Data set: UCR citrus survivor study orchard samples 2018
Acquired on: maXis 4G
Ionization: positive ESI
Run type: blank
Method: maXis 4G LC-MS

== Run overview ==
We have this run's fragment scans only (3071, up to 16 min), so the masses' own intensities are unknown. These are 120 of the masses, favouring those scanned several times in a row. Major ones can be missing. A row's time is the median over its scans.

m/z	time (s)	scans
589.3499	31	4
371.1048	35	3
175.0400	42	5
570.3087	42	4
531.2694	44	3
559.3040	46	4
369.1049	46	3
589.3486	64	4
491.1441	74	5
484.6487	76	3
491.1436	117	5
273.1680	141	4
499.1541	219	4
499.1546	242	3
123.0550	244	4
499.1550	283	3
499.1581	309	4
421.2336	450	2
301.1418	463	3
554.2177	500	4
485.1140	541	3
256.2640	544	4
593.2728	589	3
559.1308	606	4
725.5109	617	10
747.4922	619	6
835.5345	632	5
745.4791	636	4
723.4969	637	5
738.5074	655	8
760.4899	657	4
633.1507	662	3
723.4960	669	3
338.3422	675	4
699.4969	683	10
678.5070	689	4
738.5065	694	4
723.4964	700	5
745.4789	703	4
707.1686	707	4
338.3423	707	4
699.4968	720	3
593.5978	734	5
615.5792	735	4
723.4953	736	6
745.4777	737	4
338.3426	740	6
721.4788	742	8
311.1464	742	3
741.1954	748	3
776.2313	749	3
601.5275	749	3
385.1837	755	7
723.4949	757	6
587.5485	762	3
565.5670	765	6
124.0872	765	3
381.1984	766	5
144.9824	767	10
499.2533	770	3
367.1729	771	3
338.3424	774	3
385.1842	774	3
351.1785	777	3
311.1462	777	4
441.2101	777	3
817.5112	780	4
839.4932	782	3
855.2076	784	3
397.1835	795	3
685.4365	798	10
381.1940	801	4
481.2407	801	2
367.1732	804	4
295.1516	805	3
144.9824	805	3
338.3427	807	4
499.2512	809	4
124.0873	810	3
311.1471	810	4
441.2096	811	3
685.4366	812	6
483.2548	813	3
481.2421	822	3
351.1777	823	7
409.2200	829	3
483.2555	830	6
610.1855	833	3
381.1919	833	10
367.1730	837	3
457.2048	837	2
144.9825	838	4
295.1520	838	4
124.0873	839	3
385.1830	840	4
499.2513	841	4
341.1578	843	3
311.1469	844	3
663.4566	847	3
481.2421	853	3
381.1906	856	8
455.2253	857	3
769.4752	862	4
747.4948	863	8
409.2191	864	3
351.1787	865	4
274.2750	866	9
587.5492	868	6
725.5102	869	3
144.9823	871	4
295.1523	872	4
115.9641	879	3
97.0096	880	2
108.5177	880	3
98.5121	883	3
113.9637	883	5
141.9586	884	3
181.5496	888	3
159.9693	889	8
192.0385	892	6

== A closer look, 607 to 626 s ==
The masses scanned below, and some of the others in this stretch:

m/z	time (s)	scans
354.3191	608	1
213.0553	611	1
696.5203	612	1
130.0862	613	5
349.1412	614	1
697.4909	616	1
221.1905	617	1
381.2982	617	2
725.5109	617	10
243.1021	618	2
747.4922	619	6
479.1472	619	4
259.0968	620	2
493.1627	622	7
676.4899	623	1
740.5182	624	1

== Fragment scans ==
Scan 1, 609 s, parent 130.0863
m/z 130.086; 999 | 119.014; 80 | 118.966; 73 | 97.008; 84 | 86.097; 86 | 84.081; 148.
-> Neutral losses: CO2 to 86.097, CH2O2 to 84.081. Peaks explained: 86.097 C5H12N+, 84.081 C5H10N+. Ion C6H12NO2+, likely [M+H]+ of C6H11NO2; structure open.

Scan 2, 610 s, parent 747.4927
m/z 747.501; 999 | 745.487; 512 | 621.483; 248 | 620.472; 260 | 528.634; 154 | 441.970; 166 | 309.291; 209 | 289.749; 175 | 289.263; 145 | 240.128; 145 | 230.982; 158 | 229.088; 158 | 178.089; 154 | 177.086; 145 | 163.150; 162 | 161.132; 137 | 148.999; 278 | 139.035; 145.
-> Small ions: 161.132 C12H17+.

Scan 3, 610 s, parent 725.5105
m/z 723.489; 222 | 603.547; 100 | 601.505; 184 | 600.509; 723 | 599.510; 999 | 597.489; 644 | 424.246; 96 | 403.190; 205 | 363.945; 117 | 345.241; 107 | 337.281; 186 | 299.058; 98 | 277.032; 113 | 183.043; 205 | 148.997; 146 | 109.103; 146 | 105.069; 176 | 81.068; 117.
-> Assigned product ions: 403.190 C19H32O7P+, 105.069 C8H9+. Tentative composition C39H75NaO8P+. (p = 0.64) Likely class: Glycerophospholipids.

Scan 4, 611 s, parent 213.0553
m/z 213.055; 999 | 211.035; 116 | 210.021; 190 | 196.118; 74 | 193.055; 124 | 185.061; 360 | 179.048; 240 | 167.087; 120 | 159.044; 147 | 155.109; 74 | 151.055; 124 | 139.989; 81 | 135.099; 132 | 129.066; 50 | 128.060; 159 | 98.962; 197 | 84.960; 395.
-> Neutral losses: CO to 185.061. Tentative composition C13H9O3+. This scan alone may not settle the call.

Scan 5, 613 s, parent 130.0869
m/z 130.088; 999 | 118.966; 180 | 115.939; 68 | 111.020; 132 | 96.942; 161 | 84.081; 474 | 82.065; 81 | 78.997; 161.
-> Neutral losses: CH2O2 to 84.081. Assigned product ions: 84.081 C5H10N+, 82.065 C5H8N+. Tentative composition C6H12NO2+.

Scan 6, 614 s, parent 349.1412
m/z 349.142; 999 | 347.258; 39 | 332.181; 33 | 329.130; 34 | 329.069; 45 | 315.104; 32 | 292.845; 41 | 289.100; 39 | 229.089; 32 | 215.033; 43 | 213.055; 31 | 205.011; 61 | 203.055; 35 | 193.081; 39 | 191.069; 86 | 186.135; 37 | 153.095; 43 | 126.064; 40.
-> Tentative composition C20H22NaO4+. This scan alone may not settle the call.

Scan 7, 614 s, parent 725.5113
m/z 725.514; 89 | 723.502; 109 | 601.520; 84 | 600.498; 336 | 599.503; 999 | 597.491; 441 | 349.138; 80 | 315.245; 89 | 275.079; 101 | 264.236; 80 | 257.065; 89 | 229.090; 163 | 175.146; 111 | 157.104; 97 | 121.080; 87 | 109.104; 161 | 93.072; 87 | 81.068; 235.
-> Tentative composition C41H74O8P+. (p = 0.57)

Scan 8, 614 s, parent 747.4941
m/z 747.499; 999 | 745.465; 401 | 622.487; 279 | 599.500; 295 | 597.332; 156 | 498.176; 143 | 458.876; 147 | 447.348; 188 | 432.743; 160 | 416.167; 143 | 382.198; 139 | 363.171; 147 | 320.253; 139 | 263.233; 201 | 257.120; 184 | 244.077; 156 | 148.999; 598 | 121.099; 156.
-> Ion formula C41H73NaO8P+; adduct and structure open. Another ion of the same compound would help confirm this.

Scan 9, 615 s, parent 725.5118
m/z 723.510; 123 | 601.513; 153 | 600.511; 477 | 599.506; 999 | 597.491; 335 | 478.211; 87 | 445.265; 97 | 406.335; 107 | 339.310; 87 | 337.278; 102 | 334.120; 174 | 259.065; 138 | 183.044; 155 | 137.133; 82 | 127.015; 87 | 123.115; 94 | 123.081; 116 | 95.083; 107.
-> Peaks explained: 599.506 C39H67O4+, 597.491 C39H65O4+, 183.044 C12H7O2+, 123.081 C8H11O+. Ion C41H74O8P+, likely [M+H]+ of C41H73O8P; structure open. (p = 0.81). Likely class: Glycerophospholipids.
Structure candidates for C41H73O8P [M+H]+, most likely first:
  CCCCCC=CCC=CCCCCCCCC(=O)OCC(COP(=O)(O)OCC)OC(=O)CCCCCCCC=CCC=CCCCCC, p=18%
  CCC=CCC=CCC=CCCCCCCCCCC(=O)OC(COC(=O)CCCCCCCC=CCCCCCC)COP(=O)(O)OCC, p=10%
  CCCC=CCC=CCCCCCCCC(=O)OCC(COP(=O)(O)OCC)OC(=O)CCCCCCCCCC=CCC=CCCCCC, p=5%
  CCC=CCC=CCC=CCCCCCCCC(=O)OC(COC(=O)CCCCCCCC=CCCCCCCCC)COP(=O)(O)OCC, p=3%
  other, p=64%

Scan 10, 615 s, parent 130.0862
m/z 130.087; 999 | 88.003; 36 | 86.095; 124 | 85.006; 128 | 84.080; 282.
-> Neutral losses: CH2O2 to 84.080. Ion formula C6H12NO2+; adduct and structure open.

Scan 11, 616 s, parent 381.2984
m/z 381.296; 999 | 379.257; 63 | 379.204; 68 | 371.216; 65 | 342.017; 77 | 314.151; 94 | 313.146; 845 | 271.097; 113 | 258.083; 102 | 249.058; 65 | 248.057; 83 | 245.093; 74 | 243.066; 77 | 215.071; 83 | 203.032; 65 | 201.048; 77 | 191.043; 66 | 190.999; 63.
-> Ion formula C21H42NaO4+; adduct and structure open. Another ion of the same compound would help confirm this.

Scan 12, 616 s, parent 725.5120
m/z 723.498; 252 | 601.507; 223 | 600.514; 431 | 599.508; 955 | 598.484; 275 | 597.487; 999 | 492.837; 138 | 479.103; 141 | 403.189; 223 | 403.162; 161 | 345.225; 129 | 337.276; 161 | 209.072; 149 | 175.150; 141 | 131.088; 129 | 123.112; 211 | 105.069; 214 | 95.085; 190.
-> Assigned product ions: 403.189 C19H32O7P+, 337.276 C21H37O3+, 105.069 C8H9+, 95.085 C7H11+. Tentative composition C41H74O8P+.

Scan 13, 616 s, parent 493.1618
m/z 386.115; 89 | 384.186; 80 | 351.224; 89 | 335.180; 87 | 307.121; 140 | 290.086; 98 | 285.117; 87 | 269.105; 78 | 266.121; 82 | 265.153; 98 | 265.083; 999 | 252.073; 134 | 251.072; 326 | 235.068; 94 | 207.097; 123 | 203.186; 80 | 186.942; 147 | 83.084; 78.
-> Tentative formulas, best first: C21H30N2NaO8S+ 0.12.

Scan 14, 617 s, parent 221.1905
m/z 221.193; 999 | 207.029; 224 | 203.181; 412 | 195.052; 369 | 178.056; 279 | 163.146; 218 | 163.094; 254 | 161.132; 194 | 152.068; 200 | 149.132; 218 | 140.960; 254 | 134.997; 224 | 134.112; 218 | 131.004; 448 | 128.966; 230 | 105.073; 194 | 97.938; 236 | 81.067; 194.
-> Small ions: 161.132 C12H17+, 149.132 C11H17+.

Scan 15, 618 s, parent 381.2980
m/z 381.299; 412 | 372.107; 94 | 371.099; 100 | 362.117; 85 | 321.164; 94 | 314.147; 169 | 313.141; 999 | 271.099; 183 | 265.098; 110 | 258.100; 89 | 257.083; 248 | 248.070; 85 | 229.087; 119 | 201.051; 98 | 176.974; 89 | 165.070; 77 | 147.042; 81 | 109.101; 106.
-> Ion formula C21H42NaO4+; adduct and structure open. Another ion of the same compound would help confirm this. Much of the strong signal is not assigned to this ion.

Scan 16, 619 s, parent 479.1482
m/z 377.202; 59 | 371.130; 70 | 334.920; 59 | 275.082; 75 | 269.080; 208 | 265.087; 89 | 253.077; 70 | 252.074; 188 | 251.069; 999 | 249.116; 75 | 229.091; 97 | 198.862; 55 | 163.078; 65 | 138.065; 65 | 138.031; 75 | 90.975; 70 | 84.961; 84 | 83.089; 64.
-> Ion formula C28H24NaO6+; adduct and structure open. This scan alone may not settle the call. (p = 0.97)

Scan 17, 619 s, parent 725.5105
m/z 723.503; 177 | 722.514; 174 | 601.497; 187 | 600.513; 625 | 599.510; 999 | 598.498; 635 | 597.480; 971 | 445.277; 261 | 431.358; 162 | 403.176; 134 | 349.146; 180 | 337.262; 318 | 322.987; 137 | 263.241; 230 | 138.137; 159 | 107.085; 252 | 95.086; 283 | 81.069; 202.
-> Fragments: 107.085 C8H11+, 95.086 C7H11+, 81.069 C6H9+. Tentative composition C41H74O8P+.

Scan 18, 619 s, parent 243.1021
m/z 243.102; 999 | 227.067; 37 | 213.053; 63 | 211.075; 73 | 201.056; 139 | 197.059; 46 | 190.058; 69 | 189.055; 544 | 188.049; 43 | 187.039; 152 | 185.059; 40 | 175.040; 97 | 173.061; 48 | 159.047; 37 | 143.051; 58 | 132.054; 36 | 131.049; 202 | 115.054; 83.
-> Neutral losses: C3H6 to 201.056, C4H8 to 187.039, C5H8 to 175.040. Ion formula C15H15O3+; adduct and structure open. This scan alone may not settle the call. (p = 0.95)

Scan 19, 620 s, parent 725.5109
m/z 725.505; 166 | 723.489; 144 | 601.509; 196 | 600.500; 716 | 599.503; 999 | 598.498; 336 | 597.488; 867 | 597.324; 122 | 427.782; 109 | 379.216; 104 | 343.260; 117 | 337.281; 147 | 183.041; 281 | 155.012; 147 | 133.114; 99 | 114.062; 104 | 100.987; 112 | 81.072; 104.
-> Assigned product ions: 599.503 C39H67O4+, 100.987 C3HO4+. Ion C41H74O8P+, likely [M+H]+ of C41H73O8P; structure open. (p = 0.79). Likely class: Glycerophospholipids.
Structure candidates for C41H73O8P [M+H]+, most likely first:
  CCCCCC=CCC=CCCCCCCCC(=O)OCC(COP(=O)(O)OCC)OC(=O)CCCCCCCC=CCC=CCCCCC, p=15%
  CCCCCC=CCC=CCC=CCC=CCCCC(=O)OC(COC(=O)CCCCCCCCCCCCCCC)COP(=O)(O)OCC, p=11%
  CCCCC=CCCCCCCCC(=O)OCC(COP(=O)(O)OCC)OC(=O)CCCCCCCCC=CCC=CCC=CCCCCC, p=6%
  CCCCC=CCC=CCCCCCCCC(=O)OCC(COP(=O)(O)OCC)OC(=O)CCCCCCCC=CCC=CCCCCCC, p=5%
  CCCC=CCC=CCCCCCCCC(=O)OCC(COP(=O)(O)OCC)OC(=O)CCCCCCCCCC=CCC=CCCCCC, p=5%
  other, p=58%

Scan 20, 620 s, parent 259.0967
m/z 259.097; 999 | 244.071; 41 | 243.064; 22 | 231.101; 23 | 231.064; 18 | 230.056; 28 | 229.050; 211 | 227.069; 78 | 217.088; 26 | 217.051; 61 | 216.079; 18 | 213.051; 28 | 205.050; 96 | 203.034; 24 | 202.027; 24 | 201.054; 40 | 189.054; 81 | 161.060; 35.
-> Neutral losses: C4H8 to 203.034.

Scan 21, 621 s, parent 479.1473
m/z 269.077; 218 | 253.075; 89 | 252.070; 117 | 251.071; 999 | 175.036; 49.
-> Tentative composition C28H24NaO6+. This scan alone may not settle the call. (p = 0.90)

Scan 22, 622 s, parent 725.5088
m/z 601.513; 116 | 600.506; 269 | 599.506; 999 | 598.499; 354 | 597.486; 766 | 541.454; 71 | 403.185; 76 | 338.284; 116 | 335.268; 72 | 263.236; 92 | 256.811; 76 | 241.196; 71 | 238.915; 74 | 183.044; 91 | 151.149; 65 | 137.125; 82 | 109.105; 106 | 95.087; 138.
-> Fragment formulas: 599.506 C39H67O4+, 263.236 C18H31O+, 183.044 C12H7O2+. Tentative composition C41H74O8P+. (p = 0.57)

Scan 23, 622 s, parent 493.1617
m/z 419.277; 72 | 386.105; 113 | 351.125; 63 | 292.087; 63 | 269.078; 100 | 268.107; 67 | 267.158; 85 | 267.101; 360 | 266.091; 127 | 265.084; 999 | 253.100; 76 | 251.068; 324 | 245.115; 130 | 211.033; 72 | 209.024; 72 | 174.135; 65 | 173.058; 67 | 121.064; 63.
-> Unassigned.

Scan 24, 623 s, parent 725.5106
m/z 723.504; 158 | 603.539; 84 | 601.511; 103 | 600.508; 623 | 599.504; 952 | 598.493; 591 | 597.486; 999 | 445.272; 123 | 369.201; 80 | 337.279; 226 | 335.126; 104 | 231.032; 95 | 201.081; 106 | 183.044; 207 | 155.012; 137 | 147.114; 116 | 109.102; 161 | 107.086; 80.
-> Fragment formulas: 599.504 C39H67O4+, 183.044 C12H7O2+, 109.102 C8H13+. Tentative composition C41H74O8P+.

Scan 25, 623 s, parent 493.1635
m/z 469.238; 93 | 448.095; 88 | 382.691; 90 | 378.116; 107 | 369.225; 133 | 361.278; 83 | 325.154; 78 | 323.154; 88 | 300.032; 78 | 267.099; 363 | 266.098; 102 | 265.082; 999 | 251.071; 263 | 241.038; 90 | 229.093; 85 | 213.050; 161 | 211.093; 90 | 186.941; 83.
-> No confident match or formula.

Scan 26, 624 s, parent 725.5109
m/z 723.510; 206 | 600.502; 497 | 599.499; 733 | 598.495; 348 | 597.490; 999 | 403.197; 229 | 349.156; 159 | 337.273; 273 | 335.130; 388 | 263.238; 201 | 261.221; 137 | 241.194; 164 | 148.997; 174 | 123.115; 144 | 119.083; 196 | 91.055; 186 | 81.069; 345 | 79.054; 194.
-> Assigned product ions: 597.490 C39H65O4+, 337.273 C21H37O3+, 263.238 C18H31O+, 79.054 C6H7+. Ion C41H74O8P+, likely [M+H]+ of C41H73O8P; structure open. (p = 0.72). Likely class: Glycerophospholipids.
Structure candidates for C41H73O8P [M+H]+, most likely first:
  CCCCCC=CCC=CCCCCCCCC(=O)OCC(COP(=O)(O)OCC)OC(=O)CCCCCCCC=CCC=CCCCCC, p=13%
  CCCC=CCC=CCCCCCCCC(=O)OCC(COP(=O)(O)OCC)OC(=O)CCCCCCCCCC=CCC=CCCCCC, p=9%
  CCC=CCC=CCC=CCCCCCC(=O)OC(COC(=O)CCCCCCCCCC=CCCCCCCCC)COP(=O)(O)OCC, p=7%
  CCCCC=CCCCCCCCC(=O)OCC(COP(=O)(O)OCC)OC(=O)CCCCCCCCC=CCC=CCC=CCCCCC, p=6%
  CCC=CCC=CCC=CCC=CCCCCC(=O)OC(COC(=O)CCCCCCCCCCCCCCCCC)COP(=O)(O)OCC, p=6%
  other, p=59%

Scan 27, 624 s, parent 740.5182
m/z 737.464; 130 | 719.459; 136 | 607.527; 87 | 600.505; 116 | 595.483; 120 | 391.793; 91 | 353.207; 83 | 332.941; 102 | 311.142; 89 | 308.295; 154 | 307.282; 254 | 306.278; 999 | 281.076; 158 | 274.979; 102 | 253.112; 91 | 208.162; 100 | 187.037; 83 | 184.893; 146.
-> [M+H]+ of C41H74NO8P; a weak lead is LNAPE 18:2/N-18:2, CCCCCC=CCC=CCCCCCCCC(=O)NCCOP(=O)(O)OCC(O)COC(=O)CCCCCCCC=CCC=CCCCCC or something close to it. This scan alone may not settle the call. (p = 0.64).
Structure candidates for C41H74NO8P [M+H]+, most likely first:
  LNAPE 18:2/N-18:2, CCCCCC=CCC=CCCCCCCCC(=O)NCCOP(=O)(O)OCC(O)COC(=O)CCCCCCCC=CCC=CCCCCC, p=17%
  CCCCCC=CCC=CCCCCCCCC(=O)NCCOP(=O)(O)OCC(O)COC(=O)CCCCCCCC=CC=CCCCCCC, p=13%
  other, p=70%

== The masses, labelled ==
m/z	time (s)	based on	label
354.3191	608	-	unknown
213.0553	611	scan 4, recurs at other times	tentatively C13H9O3+ (perhaps background, or a peak's tail)
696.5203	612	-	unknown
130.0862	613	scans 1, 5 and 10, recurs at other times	probably C6H11NO2 [M+H]+ (perhaps background, or a peak's tail)
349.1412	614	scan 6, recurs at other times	tentatively C20H22NaO4+ (perhaps background, or a peak's tail)
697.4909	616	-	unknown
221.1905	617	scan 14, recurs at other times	unknown (perhaps background, or a peak's tail)
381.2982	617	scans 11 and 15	probably C21H42NaO4+
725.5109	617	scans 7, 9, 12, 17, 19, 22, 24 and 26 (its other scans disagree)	probably C41H73O8P [M+H]+
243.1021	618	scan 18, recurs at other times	probably C15H15O3+ (perhaps background, or a peak's tail)
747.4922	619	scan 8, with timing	probably [M+Na]+ of the molecule that gives 725.5109 (C41H73O8P)
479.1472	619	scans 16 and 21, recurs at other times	probably C28H24NaO6+ (perhaps background, or a peak's tail)
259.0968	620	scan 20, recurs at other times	unknown (perhaps background, or a peak's tail)
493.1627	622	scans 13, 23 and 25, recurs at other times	unknown (perhaps background, or a peak's tail)
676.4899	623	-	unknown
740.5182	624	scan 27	tentatively LNAPE 18:2/N-18:2 or an isomer, C41H74NO8P [M+H]+

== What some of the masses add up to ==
- At 617 s, 2 masses probably come from one molecule, C41H73O8P: 725.5109 [M+H]+ and 747.4922 [M+Na]+.